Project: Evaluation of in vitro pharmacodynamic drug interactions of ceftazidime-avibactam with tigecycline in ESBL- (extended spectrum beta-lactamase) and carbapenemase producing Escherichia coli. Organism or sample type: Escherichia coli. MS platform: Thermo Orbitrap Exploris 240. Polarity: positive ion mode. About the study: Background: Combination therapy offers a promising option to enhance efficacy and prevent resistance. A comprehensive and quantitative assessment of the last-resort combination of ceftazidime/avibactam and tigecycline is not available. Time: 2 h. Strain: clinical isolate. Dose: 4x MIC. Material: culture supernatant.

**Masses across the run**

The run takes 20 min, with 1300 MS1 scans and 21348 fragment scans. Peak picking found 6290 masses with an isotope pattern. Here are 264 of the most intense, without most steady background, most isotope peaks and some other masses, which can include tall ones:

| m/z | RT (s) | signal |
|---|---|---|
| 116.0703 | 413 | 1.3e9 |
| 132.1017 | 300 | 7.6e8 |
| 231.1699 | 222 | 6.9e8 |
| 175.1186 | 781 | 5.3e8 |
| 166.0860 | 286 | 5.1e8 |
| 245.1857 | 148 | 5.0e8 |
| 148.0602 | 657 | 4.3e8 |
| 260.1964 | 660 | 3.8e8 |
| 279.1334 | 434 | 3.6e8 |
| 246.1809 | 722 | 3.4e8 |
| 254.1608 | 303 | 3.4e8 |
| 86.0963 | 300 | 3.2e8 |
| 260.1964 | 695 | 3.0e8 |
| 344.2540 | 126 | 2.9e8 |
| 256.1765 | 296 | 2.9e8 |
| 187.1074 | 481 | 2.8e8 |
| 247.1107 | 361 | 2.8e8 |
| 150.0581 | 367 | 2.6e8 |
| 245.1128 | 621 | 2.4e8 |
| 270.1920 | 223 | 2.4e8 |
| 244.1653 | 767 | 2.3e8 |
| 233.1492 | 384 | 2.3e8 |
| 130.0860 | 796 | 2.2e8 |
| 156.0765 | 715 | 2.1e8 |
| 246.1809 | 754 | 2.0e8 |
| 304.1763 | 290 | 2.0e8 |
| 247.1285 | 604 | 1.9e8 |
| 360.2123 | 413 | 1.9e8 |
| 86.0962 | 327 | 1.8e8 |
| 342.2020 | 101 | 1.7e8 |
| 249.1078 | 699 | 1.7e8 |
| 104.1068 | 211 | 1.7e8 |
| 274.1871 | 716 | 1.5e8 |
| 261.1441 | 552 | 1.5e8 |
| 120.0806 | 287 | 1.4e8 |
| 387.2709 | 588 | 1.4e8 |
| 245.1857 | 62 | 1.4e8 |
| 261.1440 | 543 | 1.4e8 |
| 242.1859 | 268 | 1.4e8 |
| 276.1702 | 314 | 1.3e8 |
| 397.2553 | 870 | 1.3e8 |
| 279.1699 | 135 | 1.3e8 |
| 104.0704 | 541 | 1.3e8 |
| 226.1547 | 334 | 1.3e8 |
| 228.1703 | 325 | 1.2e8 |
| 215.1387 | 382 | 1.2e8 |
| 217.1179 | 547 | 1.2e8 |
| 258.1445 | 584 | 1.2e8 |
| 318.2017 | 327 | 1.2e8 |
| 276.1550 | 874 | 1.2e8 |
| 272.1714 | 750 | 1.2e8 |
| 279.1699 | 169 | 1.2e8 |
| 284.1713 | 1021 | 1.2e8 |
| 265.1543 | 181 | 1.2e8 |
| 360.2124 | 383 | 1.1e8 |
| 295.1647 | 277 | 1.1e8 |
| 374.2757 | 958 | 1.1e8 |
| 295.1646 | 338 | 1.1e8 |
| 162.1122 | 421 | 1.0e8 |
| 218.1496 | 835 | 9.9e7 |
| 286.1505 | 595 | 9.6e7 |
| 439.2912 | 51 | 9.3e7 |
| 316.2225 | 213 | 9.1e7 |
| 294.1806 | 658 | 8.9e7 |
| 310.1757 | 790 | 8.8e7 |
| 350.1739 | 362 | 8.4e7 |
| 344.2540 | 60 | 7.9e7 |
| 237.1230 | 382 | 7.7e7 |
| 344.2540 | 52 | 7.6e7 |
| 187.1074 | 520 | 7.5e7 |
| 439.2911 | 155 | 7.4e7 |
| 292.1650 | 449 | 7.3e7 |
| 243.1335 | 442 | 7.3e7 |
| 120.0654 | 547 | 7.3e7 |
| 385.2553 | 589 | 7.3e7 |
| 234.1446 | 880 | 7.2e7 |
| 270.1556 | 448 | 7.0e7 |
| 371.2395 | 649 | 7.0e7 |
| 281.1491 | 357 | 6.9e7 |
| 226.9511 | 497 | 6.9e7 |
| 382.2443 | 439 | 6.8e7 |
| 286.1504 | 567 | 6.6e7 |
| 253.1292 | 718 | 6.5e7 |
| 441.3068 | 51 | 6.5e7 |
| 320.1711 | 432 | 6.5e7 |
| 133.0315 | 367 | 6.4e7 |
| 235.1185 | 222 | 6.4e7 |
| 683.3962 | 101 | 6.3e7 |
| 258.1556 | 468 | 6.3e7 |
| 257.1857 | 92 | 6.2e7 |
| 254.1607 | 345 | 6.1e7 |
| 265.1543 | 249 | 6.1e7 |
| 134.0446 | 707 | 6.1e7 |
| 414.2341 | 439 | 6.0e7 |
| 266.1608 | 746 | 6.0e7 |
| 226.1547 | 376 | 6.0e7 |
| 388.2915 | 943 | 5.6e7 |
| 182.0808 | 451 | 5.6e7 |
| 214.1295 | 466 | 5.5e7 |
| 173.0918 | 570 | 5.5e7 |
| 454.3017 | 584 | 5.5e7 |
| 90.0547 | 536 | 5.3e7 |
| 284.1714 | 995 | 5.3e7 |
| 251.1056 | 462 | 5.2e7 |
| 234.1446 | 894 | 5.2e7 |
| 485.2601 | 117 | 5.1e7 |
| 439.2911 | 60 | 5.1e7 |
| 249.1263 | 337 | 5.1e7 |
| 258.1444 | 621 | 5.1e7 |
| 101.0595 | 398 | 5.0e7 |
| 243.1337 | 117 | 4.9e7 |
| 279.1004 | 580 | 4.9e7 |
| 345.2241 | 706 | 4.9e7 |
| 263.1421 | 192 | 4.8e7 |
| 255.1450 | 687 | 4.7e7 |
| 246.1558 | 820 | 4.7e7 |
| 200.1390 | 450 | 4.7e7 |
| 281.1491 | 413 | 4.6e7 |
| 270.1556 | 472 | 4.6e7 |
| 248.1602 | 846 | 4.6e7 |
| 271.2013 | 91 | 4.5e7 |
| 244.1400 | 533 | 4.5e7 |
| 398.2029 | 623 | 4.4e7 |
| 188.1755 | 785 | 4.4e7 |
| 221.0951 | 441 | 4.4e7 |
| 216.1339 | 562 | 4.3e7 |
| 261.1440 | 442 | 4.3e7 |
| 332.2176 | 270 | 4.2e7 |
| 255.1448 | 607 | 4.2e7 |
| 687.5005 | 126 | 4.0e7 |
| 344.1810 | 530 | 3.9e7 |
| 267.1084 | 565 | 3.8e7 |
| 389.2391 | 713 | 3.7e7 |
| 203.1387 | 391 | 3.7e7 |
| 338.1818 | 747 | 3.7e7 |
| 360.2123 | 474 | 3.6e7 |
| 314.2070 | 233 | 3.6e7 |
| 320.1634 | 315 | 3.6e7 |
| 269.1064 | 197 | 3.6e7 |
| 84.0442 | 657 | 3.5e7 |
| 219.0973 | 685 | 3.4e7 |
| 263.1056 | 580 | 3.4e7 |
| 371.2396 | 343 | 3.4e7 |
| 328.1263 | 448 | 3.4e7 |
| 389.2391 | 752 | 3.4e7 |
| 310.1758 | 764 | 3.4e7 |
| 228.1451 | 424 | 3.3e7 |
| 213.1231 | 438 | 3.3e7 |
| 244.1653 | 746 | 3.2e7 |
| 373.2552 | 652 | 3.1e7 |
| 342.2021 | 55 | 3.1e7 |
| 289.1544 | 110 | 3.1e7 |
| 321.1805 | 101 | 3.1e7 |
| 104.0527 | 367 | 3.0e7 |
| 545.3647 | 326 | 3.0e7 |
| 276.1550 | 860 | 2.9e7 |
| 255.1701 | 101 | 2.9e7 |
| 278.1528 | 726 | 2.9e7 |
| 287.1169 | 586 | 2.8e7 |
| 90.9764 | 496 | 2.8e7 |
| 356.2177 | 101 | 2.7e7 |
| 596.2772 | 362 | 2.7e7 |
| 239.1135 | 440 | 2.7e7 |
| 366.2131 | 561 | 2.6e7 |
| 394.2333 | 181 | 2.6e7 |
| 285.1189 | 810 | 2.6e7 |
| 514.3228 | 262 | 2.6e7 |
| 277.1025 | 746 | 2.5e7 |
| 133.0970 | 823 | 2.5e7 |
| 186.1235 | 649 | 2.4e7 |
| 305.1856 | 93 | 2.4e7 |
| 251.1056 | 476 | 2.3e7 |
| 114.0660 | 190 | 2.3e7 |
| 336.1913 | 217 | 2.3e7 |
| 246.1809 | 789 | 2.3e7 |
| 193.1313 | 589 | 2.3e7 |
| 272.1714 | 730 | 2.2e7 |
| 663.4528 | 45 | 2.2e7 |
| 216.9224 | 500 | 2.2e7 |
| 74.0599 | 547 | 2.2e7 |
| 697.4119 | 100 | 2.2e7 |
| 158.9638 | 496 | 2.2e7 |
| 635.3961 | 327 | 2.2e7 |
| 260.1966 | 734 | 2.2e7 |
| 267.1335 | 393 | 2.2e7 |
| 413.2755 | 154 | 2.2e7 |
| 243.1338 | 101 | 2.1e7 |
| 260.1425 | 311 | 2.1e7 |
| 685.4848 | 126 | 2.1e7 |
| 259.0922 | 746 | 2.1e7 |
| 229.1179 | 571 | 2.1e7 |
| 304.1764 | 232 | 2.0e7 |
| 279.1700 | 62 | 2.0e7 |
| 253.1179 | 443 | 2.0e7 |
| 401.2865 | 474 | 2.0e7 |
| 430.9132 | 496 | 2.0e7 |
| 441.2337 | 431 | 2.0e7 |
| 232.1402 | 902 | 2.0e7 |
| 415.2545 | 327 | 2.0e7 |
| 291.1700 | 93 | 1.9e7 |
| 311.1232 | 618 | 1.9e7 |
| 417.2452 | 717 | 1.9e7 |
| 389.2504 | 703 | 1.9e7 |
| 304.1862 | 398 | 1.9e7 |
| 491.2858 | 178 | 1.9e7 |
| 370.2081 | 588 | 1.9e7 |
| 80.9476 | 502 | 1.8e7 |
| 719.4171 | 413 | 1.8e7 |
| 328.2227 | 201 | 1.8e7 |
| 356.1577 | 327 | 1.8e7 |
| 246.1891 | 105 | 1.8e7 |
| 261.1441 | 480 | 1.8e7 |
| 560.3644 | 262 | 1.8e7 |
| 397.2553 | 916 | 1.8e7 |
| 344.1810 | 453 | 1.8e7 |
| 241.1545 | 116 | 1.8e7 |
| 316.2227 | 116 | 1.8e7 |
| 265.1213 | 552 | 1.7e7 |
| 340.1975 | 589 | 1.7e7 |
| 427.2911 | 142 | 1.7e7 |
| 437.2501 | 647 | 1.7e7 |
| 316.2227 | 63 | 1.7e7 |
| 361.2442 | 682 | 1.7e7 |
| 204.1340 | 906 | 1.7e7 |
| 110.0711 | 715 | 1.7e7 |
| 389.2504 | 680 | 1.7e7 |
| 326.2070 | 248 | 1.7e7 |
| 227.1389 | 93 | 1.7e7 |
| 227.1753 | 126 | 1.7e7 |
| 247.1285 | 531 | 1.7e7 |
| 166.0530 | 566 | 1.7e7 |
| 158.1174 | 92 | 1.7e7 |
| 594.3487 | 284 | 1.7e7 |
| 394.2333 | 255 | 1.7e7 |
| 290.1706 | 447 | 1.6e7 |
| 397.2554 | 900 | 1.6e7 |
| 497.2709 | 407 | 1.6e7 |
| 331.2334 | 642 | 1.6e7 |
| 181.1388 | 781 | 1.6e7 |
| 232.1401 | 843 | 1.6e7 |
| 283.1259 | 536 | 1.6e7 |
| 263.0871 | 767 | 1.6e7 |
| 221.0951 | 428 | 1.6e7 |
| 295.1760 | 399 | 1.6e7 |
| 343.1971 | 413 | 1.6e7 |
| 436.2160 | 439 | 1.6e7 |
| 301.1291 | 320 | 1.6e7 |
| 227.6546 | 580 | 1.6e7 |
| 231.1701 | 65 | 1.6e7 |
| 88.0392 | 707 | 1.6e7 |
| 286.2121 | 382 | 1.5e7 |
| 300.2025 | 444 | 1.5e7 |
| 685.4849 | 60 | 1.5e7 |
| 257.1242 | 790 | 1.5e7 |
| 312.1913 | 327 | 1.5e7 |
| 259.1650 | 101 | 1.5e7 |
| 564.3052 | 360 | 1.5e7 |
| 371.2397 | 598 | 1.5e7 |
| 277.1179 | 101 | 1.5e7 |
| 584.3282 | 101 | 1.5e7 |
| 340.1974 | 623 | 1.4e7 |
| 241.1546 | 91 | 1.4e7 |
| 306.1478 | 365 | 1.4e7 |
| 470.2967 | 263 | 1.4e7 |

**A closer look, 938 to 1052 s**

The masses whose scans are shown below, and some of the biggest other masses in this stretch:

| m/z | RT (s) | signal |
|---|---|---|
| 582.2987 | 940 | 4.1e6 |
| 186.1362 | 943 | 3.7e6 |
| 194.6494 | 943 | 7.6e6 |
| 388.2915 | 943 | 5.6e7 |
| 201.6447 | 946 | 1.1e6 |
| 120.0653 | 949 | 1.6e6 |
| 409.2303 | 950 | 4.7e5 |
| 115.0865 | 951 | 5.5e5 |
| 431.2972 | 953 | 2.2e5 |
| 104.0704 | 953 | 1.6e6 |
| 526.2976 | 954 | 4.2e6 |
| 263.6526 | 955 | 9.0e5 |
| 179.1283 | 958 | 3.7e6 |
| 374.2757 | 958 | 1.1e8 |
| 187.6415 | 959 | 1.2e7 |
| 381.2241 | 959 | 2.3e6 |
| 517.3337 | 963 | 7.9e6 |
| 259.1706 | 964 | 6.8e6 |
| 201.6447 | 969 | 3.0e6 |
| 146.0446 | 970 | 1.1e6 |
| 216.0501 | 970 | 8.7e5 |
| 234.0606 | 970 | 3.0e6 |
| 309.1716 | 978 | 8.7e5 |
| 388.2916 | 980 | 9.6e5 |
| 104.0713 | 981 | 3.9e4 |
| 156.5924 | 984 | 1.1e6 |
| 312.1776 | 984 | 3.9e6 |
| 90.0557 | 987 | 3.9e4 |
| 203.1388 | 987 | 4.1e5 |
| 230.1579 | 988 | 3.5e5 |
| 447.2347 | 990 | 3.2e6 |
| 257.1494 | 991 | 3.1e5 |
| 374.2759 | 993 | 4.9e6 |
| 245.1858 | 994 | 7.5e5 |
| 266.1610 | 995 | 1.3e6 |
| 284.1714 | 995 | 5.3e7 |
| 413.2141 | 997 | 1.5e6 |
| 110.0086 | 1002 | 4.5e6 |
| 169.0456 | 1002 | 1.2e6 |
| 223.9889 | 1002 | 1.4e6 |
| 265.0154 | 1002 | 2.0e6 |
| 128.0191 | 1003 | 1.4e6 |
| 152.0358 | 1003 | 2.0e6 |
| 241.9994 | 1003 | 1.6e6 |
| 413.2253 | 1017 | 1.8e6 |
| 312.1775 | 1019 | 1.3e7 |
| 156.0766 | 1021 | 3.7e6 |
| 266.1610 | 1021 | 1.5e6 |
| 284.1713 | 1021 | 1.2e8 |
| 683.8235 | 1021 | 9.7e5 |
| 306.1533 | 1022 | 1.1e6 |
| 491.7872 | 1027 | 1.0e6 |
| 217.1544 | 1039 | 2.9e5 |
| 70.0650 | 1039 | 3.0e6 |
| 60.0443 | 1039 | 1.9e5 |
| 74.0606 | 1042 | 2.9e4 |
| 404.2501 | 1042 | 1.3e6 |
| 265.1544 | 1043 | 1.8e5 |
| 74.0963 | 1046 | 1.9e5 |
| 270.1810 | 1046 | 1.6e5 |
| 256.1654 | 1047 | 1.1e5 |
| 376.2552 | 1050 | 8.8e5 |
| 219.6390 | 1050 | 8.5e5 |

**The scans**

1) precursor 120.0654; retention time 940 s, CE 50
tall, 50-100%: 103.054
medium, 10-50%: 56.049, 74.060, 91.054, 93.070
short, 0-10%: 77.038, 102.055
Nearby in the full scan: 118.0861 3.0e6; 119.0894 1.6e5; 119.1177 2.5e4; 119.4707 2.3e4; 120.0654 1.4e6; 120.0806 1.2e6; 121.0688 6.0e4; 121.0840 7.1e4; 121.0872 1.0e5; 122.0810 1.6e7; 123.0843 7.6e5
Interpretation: Ion formula C4H10NO3+; adduct and structure open.

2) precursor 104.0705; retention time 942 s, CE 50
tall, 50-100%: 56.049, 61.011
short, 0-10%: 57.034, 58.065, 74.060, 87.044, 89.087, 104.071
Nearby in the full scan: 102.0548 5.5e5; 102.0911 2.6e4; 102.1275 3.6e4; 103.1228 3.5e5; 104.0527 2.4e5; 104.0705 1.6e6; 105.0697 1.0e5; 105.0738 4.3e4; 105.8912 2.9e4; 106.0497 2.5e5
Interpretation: Ion C4H10NO2+, likely [M+H]+ of C4H9NO2; structure open.
Chance of each structure for C4H9NO2 [M+H]+: 0.11 (3-aminooxetan-3-yl)methanol, NC1(CO)COC1; 0.89 something else
Peak formulas, by exact mass: 56.049 = C3H6N+ (CH4O2 lost); 57.034 = C3H5O+ (CH5NO lost); 58.065 = C3H8N+ (CH2O2 lost); 74.060 = C3H8NO+ (CH2O lost); 104.071 = C4H10NO2+ (precursor)

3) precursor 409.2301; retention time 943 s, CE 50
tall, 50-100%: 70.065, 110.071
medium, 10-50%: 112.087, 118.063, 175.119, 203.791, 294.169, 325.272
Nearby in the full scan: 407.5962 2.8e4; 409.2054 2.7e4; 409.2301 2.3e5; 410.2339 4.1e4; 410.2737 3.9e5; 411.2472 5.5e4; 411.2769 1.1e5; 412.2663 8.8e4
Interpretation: Ion C17H29N8O4+, likely [M+H]+ of C17H28N8O4; structure open.
Chance of each structure for C17H28N8O4 [M+H]+: 0.16 NC(N)=NCCCC(NC(=O)C(Cc1cnc[nH]1)NC(=O)C1CCCN1)C(=O)O; 0.08 NC(N)=NCCCC(N)C(=O)NC(Cc1cnc[nH]1)C(=O)N1CCCC1C(=O)O; 0.76 something else
Peak formulas, by exact mass: 70.065 = C4H8N+; 110.071 = C5H8N3+; 112.087 = C5H10N3+; 175.119 = C6H15N4O2+

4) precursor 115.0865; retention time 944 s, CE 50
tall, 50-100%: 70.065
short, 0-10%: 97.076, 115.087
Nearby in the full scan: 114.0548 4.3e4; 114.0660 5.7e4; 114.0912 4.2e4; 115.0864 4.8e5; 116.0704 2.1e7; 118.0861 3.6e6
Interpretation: Ion formula C5H11N2O+; adduct and structure open. Class: Carboxylic acids and derivatives.
Peak formulas, by exact mass: 70.065 = C4H8N+ (CH3NO lost); 115.087 = C5H11N2O+ (precursor)

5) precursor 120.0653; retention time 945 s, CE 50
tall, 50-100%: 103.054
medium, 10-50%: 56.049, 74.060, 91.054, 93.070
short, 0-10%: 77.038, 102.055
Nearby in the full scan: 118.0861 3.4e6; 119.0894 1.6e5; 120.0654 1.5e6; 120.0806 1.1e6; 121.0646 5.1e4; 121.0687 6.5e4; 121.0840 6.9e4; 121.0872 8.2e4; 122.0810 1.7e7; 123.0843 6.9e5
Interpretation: Ion formula C4H10NO3+; adduct and structure open.

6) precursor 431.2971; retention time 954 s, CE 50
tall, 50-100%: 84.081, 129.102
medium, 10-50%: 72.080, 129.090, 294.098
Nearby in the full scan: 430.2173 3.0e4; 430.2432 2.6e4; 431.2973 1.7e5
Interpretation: Ion C19H39N6O5+, likely [M+H]+ of C19H38N6O5; structure open. Class: Polypeptides. A better scan would help confirm this.
Peak formulas, by exact mass: 72.080 = C4H10N+; 84.081 = C5H10N+; 129.090 = C7H13O2+; 129.102 = C6H13N2O+

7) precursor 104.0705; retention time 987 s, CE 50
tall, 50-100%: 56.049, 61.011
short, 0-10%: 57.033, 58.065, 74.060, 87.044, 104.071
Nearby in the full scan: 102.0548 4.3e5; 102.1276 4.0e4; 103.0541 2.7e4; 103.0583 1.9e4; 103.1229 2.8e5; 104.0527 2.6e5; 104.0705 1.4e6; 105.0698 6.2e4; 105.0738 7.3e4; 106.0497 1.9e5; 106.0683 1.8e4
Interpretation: Ion C4H10NO2+, likely [M+H]+ of C4H9NO2; structure open.
Chance of each structure for C4H9NO2 [M+H]+: 0.11 (3-aminooxetan-3-yl)methanol, NC1(CO)COC1; 0.89 something else
Peak formulas, by exact mass: 56.049 = C3H6N+ (CH4O2 lost); 57.033 = C3H5O+ (CH5NO lost); 58.065 = C3H8N+ (CH2O2 lost); 74.060 = C3H8NO+ (CH2O lost); 87.044 = C4H7O2+ (NH3 lost); 104.071 = C4H10NO2+ (precursor)

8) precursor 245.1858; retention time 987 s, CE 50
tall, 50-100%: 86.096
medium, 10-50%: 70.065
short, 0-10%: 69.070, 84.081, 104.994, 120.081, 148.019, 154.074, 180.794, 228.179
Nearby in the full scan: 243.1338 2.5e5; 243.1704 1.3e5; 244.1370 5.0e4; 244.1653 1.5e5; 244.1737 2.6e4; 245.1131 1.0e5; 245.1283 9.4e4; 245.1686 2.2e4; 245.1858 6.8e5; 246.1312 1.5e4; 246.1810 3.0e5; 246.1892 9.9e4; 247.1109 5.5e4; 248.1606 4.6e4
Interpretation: Tentatively H-Leu-Ile-OH, CCC(C)C(NC(=O)C(N)CC(C)C)C(=O)O or a related isomer (C12H24N2O3, [M+H]+). Class: Carboxylic acids and derivatives.
Peak formulas, by exact mass: 69.070 = C5H9+ (C7H16N2O3 lost); 70.065 = C4H8N+ (C8H17NO3 lost); 84.081 = C5H10N+ (C7H15NO3 lost); 86.096 = C5H12N+ (C7H13NO3 lost); 120.081 = C8H10N+

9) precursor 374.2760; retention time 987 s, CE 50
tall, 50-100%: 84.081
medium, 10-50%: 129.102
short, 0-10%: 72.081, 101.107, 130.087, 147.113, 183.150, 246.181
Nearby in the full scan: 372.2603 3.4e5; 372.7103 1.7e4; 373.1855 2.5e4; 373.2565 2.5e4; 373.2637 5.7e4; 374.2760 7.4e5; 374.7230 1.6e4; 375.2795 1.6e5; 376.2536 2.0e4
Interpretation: Tentatively lysylvalyllysine, CC(C)C(NC(=O)C(N)CCCCN)C(=O)NC(CCCCN)C(=O)O or a related isomer (C17H35N5O4, [M+H]+). Class: Polypeptides.
Peak formulas, by exact mass: 72.081 = C4H10N+; 84.081 = C5H10N+; 101.107 = C5H13N2+; 129.102 = C6H13N2O+; 130.087 = C6H12NO2+; 147.113 = C6H15N2O2+; 183.150 = C10H19N2O+ (C7H17N3O3 lost)

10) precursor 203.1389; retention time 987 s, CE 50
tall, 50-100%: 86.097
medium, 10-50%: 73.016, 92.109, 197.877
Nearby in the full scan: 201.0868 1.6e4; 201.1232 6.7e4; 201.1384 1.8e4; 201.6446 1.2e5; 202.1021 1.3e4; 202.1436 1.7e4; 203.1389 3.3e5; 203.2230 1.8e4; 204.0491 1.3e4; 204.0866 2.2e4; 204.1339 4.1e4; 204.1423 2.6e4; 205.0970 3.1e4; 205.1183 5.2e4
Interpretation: Tentative composition C9H19N2O3+. Class: Carboxylic acids and derivatives.
Chance of each structure for C9H18N2O3 [M+H]+: 0.29 Leu-ala, CC(C)CC(N)C(=O)NC(C)C(=O)O; 0.71 something else
Peak formulas, by exact mass: 86.097 = C5H12N+ (C4H7NO3 lost)

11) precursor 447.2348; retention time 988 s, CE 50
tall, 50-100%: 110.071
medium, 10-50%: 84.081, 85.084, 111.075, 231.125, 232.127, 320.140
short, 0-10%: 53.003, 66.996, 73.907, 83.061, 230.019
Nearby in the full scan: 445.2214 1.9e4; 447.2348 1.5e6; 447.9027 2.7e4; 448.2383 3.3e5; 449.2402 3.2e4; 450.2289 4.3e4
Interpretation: Tentative composition C21H31N6O5+.
Chance of each structure for C21H30N6O5 [M+H]+: 0.10 NCCCCC(NC(=O)C(N)Cc1cnc[nH]1)C(=O)NC(Cc1ccc(O)cc1)C(=O)O; 0.07 NCCCCC(N)C(=O)NC(Cc1cnc[nH]1)C(=O)NC(Cc1ccc(O)cc1)C(=O)O; 0.83 something else
Peak formulas, by exact mass: 53.003 = C3HO+; 83.061 = C4H7N2+; 84.081 = C5H10N+; 110.071 = C5H8N3+; 231.125 = C14H17NO2+•

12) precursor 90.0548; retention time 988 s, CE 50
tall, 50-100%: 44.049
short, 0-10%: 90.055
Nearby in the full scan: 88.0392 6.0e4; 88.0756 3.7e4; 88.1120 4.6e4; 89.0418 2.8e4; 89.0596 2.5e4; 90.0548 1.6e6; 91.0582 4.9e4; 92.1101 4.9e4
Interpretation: Ion C3H8NO2+, likely [M+H]+ of C3H7NO2; structure open.
Chance of each structure for C3H7NO2 [M+H]+: 0.34 Alanine, CC(N)C(=O)O; 0.03 Sarcosine, CNCC(=O)O; 0.03 beta-Alanine, NCCC(=O)O; 0.60 something else
Peak formulas, by exact mass: 44.049 = C2H6N+ (CH2O2 lost); 90.055 = C3H8NO2+ (precursor)

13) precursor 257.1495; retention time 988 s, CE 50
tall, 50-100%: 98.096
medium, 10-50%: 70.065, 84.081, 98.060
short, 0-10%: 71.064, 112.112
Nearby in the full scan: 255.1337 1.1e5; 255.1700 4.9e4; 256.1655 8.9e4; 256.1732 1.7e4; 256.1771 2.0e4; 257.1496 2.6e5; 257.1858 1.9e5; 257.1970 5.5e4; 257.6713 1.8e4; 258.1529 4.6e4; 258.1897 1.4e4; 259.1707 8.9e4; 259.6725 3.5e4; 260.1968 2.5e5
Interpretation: Ion C12H21N2O4+, likely [M+H]+ of C12H20N2O4; structure open. Class: Carboxylic acids and derivatives.
Chance of each structure for C12H20N2O4 [M+H]+: 0.10 CCC(C)C(NC(=O)CN1CCCC1=O)C(=O)O; 0.06 CC(C)CC(NC(=O)C1CCCN1C=O)C(=O)O (in silico); 0.05 CCC(C)C(NC(=O)C1CCCN1C=O)C(=O)O (in silico); 0.03 CC(C)CC(NC(=O)CN1CCCC1=O)C(=O)O; 0.76 something else
Peak formulas, by exact mass: 70.065 = C4H8N+ (C8H13NO4 lost); 84.081 = C5H10N+ (C7H11NO4 lost); 98.060 = C5H8NO+ (C7H13NO3 lost); 98.096 = C6H12N+ (C6H9NO4 lost); 112.112 = C7H14N+ (C5H7NO4 lost)

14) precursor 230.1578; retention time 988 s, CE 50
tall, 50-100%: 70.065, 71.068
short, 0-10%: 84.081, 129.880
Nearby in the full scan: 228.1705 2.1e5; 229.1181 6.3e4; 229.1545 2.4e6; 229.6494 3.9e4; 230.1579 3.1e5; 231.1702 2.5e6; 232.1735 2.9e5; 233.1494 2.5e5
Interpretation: Ion formula C11H21N2O3+; adduct and structure open. The selected precursor is its M+1 isotope peak.

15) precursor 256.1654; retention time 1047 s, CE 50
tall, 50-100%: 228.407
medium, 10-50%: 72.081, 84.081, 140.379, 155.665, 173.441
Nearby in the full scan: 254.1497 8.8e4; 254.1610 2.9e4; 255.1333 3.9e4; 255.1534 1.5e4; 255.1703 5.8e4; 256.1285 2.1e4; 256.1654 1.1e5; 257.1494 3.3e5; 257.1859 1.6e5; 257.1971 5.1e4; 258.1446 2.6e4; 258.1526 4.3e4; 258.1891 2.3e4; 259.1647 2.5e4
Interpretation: Ion C12H22N3O3+, likely [M+H]+ of C12H21N3O3; structure open. Some main peaks are unassigned, so the spectrum may be mixed.

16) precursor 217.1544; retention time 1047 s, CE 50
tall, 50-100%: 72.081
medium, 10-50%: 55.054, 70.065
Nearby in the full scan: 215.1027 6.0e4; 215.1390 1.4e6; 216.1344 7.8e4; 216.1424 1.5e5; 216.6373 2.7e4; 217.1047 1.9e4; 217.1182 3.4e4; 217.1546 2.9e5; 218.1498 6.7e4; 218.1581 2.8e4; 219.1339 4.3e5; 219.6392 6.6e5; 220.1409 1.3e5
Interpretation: Ion C10H21N2O3+, likely [M+H]+ of C10H20N2O3; structure open. Class: Carboxylic acids and derivatives.
Chance of each structure for C10H20N2O3 [M+H]+: 0.15 Valylvaline, CC(C)C(N)C(=O)NC(C(=O)O)C(C)C; 0.85 something else
Peak formulas, by exact mass: 55.054 = C4H7+ (C6H14N2O3 lost); 70.065 = C4H8N+ (C6H13NO3 lost); 72.081 = C4H10N+ (C6H11NO3 lost)

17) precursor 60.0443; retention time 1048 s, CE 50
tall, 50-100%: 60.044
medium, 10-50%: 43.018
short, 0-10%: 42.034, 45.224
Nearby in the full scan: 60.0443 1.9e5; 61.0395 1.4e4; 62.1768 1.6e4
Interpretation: Likely Acetamide, CC(N)=O (C2H5NO, [M+H]+). Class: Carboximidic acids and derivatives.
Chance of each structure for C2H5NO [M+H]+: 0.81 Acetamide, CC(N)=O; 0.19 something else
Peak formulas, by exact mass: 42.034 = C2H4N+ (H2O lost); 43.018 = C2H3O+ (NH3 lost); 60.044 = C2H6NO+ (precursor)

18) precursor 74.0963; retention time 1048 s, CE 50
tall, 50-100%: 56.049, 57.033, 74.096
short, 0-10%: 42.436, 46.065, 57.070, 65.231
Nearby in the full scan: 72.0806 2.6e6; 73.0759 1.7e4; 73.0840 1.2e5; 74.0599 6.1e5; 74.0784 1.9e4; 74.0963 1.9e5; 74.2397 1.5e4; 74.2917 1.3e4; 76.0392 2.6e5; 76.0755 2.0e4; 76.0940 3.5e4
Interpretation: Tentative composition C4H12N+. The spectrum may be mixed.

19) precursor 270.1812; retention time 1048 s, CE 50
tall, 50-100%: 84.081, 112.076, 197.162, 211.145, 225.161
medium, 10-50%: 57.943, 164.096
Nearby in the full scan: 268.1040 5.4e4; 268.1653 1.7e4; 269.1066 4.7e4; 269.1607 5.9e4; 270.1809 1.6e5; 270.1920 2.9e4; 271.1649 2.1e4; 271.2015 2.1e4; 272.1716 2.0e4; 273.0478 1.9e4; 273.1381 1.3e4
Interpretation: Ion formula C13H24N3O3+; adduct and structure open. A better scan would help confirm this.

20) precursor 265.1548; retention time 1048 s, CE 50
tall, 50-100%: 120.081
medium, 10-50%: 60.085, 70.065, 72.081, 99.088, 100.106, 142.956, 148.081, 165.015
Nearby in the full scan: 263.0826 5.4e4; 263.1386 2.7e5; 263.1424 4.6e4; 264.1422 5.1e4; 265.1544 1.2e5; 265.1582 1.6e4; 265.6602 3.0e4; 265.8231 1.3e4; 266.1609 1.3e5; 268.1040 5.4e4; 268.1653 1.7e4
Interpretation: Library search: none. No formula scored well. By mass alone: 120.081 C8H10N+, 72.081 C4H10N+, 70.065 C4H8N+.

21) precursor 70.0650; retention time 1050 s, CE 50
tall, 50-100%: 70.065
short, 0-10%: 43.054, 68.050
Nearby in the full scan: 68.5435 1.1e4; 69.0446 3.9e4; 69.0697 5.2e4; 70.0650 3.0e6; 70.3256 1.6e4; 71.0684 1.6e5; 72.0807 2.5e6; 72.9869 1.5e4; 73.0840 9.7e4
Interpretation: Ion formula C4H8N+; adduct and structure open.
Peak formulas, by exact mass: 43.054 = C3H7+ (HCN lost); 70.065 = C4H8N+ (precursor)

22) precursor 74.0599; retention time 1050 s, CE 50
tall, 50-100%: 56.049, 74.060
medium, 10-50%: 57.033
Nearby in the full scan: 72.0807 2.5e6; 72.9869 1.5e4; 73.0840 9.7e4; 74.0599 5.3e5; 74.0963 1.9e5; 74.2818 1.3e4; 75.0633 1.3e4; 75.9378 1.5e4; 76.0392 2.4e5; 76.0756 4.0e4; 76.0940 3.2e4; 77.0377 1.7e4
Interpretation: Ion C3H8NO+, likely [M+H]+ of C3H7NO; structure open.
Chance of each structure for C3H7NO [M+H]+: 0.39 Aminoacetone, CC(=O)CN; 0.09 Propanamide, CCC(N)=O; 0.03 2-aminoprop-2-en-1-ol, C=C(N)CO; 0.49 something else
Peak formulas, by exact mass: 56.049 = C3H6N+ (H2O lost); 57.033 = C3H5O+ (NH3 lost); 74.060 = C3H8NO+ (precursor)

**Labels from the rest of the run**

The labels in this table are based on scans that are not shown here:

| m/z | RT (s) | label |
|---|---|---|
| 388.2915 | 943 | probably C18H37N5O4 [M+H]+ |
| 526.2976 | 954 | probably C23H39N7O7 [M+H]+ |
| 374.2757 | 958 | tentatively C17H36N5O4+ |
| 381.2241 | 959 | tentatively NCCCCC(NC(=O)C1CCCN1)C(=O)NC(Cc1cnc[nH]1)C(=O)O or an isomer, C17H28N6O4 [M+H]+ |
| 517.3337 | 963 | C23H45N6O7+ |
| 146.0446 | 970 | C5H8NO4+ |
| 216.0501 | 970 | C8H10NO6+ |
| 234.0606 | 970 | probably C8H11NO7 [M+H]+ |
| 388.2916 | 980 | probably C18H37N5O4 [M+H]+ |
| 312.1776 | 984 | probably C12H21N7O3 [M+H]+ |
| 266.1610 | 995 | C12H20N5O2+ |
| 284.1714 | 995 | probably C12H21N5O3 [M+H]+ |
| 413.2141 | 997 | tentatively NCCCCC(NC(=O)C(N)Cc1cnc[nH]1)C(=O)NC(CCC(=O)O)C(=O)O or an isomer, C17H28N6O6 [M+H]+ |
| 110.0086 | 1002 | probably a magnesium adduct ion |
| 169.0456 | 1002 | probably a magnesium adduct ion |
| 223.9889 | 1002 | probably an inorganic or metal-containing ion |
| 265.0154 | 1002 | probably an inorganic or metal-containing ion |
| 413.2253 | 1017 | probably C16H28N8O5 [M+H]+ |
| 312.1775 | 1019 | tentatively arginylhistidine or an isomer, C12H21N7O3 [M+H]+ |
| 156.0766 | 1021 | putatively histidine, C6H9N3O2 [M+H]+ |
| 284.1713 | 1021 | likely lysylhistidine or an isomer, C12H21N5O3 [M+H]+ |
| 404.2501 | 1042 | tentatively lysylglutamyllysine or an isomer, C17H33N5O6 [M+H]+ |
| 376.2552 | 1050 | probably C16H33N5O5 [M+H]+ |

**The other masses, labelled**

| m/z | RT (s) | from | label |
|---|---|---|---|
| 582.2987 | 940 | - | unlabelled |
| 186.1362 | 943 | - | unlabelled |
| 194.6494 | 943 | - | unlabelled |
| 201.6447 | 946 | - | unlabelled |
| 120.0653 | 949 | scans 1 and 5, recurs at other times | probably C4H10NO3+ (perhaps background, or a peak's tail) |
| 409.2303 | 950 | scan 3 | probably C17H28N8O4 [M+H]+ |
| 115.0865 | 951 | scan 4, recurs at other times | C5H11N2O+ (perhaps background, or a peak's tail) |
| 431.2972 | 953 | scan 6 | probably C19H38N6O5 [M+H]+ |
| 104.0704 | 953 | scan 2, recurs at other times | probably C4H9NO2 [M+H]+ (perhaps background, or a peak's tail) |
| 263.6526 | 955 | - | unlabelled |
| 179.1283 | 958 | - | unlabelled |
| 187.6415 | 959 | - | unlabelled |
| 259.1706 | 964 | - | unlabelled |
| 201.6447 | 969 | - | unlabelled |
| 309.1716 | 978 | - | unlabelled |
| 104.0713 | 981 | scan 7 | probably C4H9NO2 [M+H]+ |
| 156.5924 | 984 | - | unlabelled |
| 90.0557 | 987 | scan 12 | probably C3H7NO2 [M+H]+ |
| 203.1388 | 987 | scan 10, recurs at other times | tentatively C9H19N2O3+ (perhaps background, or a peak's tail) |
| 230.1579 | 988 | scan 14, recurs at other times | perhaps an isotope peak of C11H21N2O3+ (perhaps background, or a peak's tail) |
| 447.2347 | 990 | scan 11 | tentatively C21H31N6O5+ |
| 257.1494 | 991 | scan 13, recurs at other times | probably C12H20N2O4 [M+H]+ (perhaps background, or a peak's tail) |
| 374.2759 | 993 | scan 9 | tentatively lysylvalyllysine or an isomer, C17H35N5O4 [M+H]+ |
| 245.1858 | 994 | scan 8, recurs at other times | tentatively H-Leu-Ile-OH or an isomer, C12H24N2O3 [M+H]+ (perhaps background, or a peak's tail) |
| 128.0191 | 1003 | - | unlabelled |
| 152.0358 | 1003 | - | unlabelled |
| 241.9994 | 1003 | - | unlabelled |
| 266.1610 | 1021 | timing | probably [M+H-H2O]+ of the molecule that gives 284.1713 (likely lysylhistidine or an isomer) |
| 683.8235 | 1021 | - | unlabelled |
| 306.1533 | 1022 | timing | probably [M+Na]+ of the molecule that gives 284.1713 (likely lysylhistidine or an isomer) |
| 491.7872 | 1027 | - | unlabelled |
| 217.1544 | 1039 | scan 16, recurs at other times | probably C10H20N2O3 [M+H]+ (perhaps background, or a peak's tail) |
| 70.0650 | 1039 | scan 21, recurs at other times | C4H8N+ (perhaps background, or a peak's tail) |
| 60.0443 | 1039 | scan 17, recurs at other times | likely Acetamide, C2H5NO [M+H]+ (perhaps background, or a peak's tail) |
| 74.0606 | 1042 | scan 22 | probably C3H7NO [M+H]+ |
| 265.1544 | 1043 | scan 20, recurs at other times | unlabelled (perhaps background, or a peak's tail) |
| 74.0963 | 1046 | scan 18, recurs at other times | tentatively C4H12N+ (the spectrum may be mixed) (perhaps background, or a peak's tail) |
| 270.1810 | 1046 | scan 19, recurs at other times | probably C13H24N3O3+ (perhaps background, or a peak's tail) |
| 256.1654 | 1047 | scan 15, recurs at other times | probably C12H21N3O3 [M+H]+ (the spectrum may be mixed) (perhaps background, or a peak's tail) |
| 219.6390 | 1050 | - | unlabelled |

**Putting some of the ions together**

- At 1021 s, 3 masses probably come from one molecule, likely lysylhistidine or an isomer (C12H21N5O3): 284.1713 [M+H]+, 306.1533 [M+Na]+ and 266.1610 [M+H-H2O]+.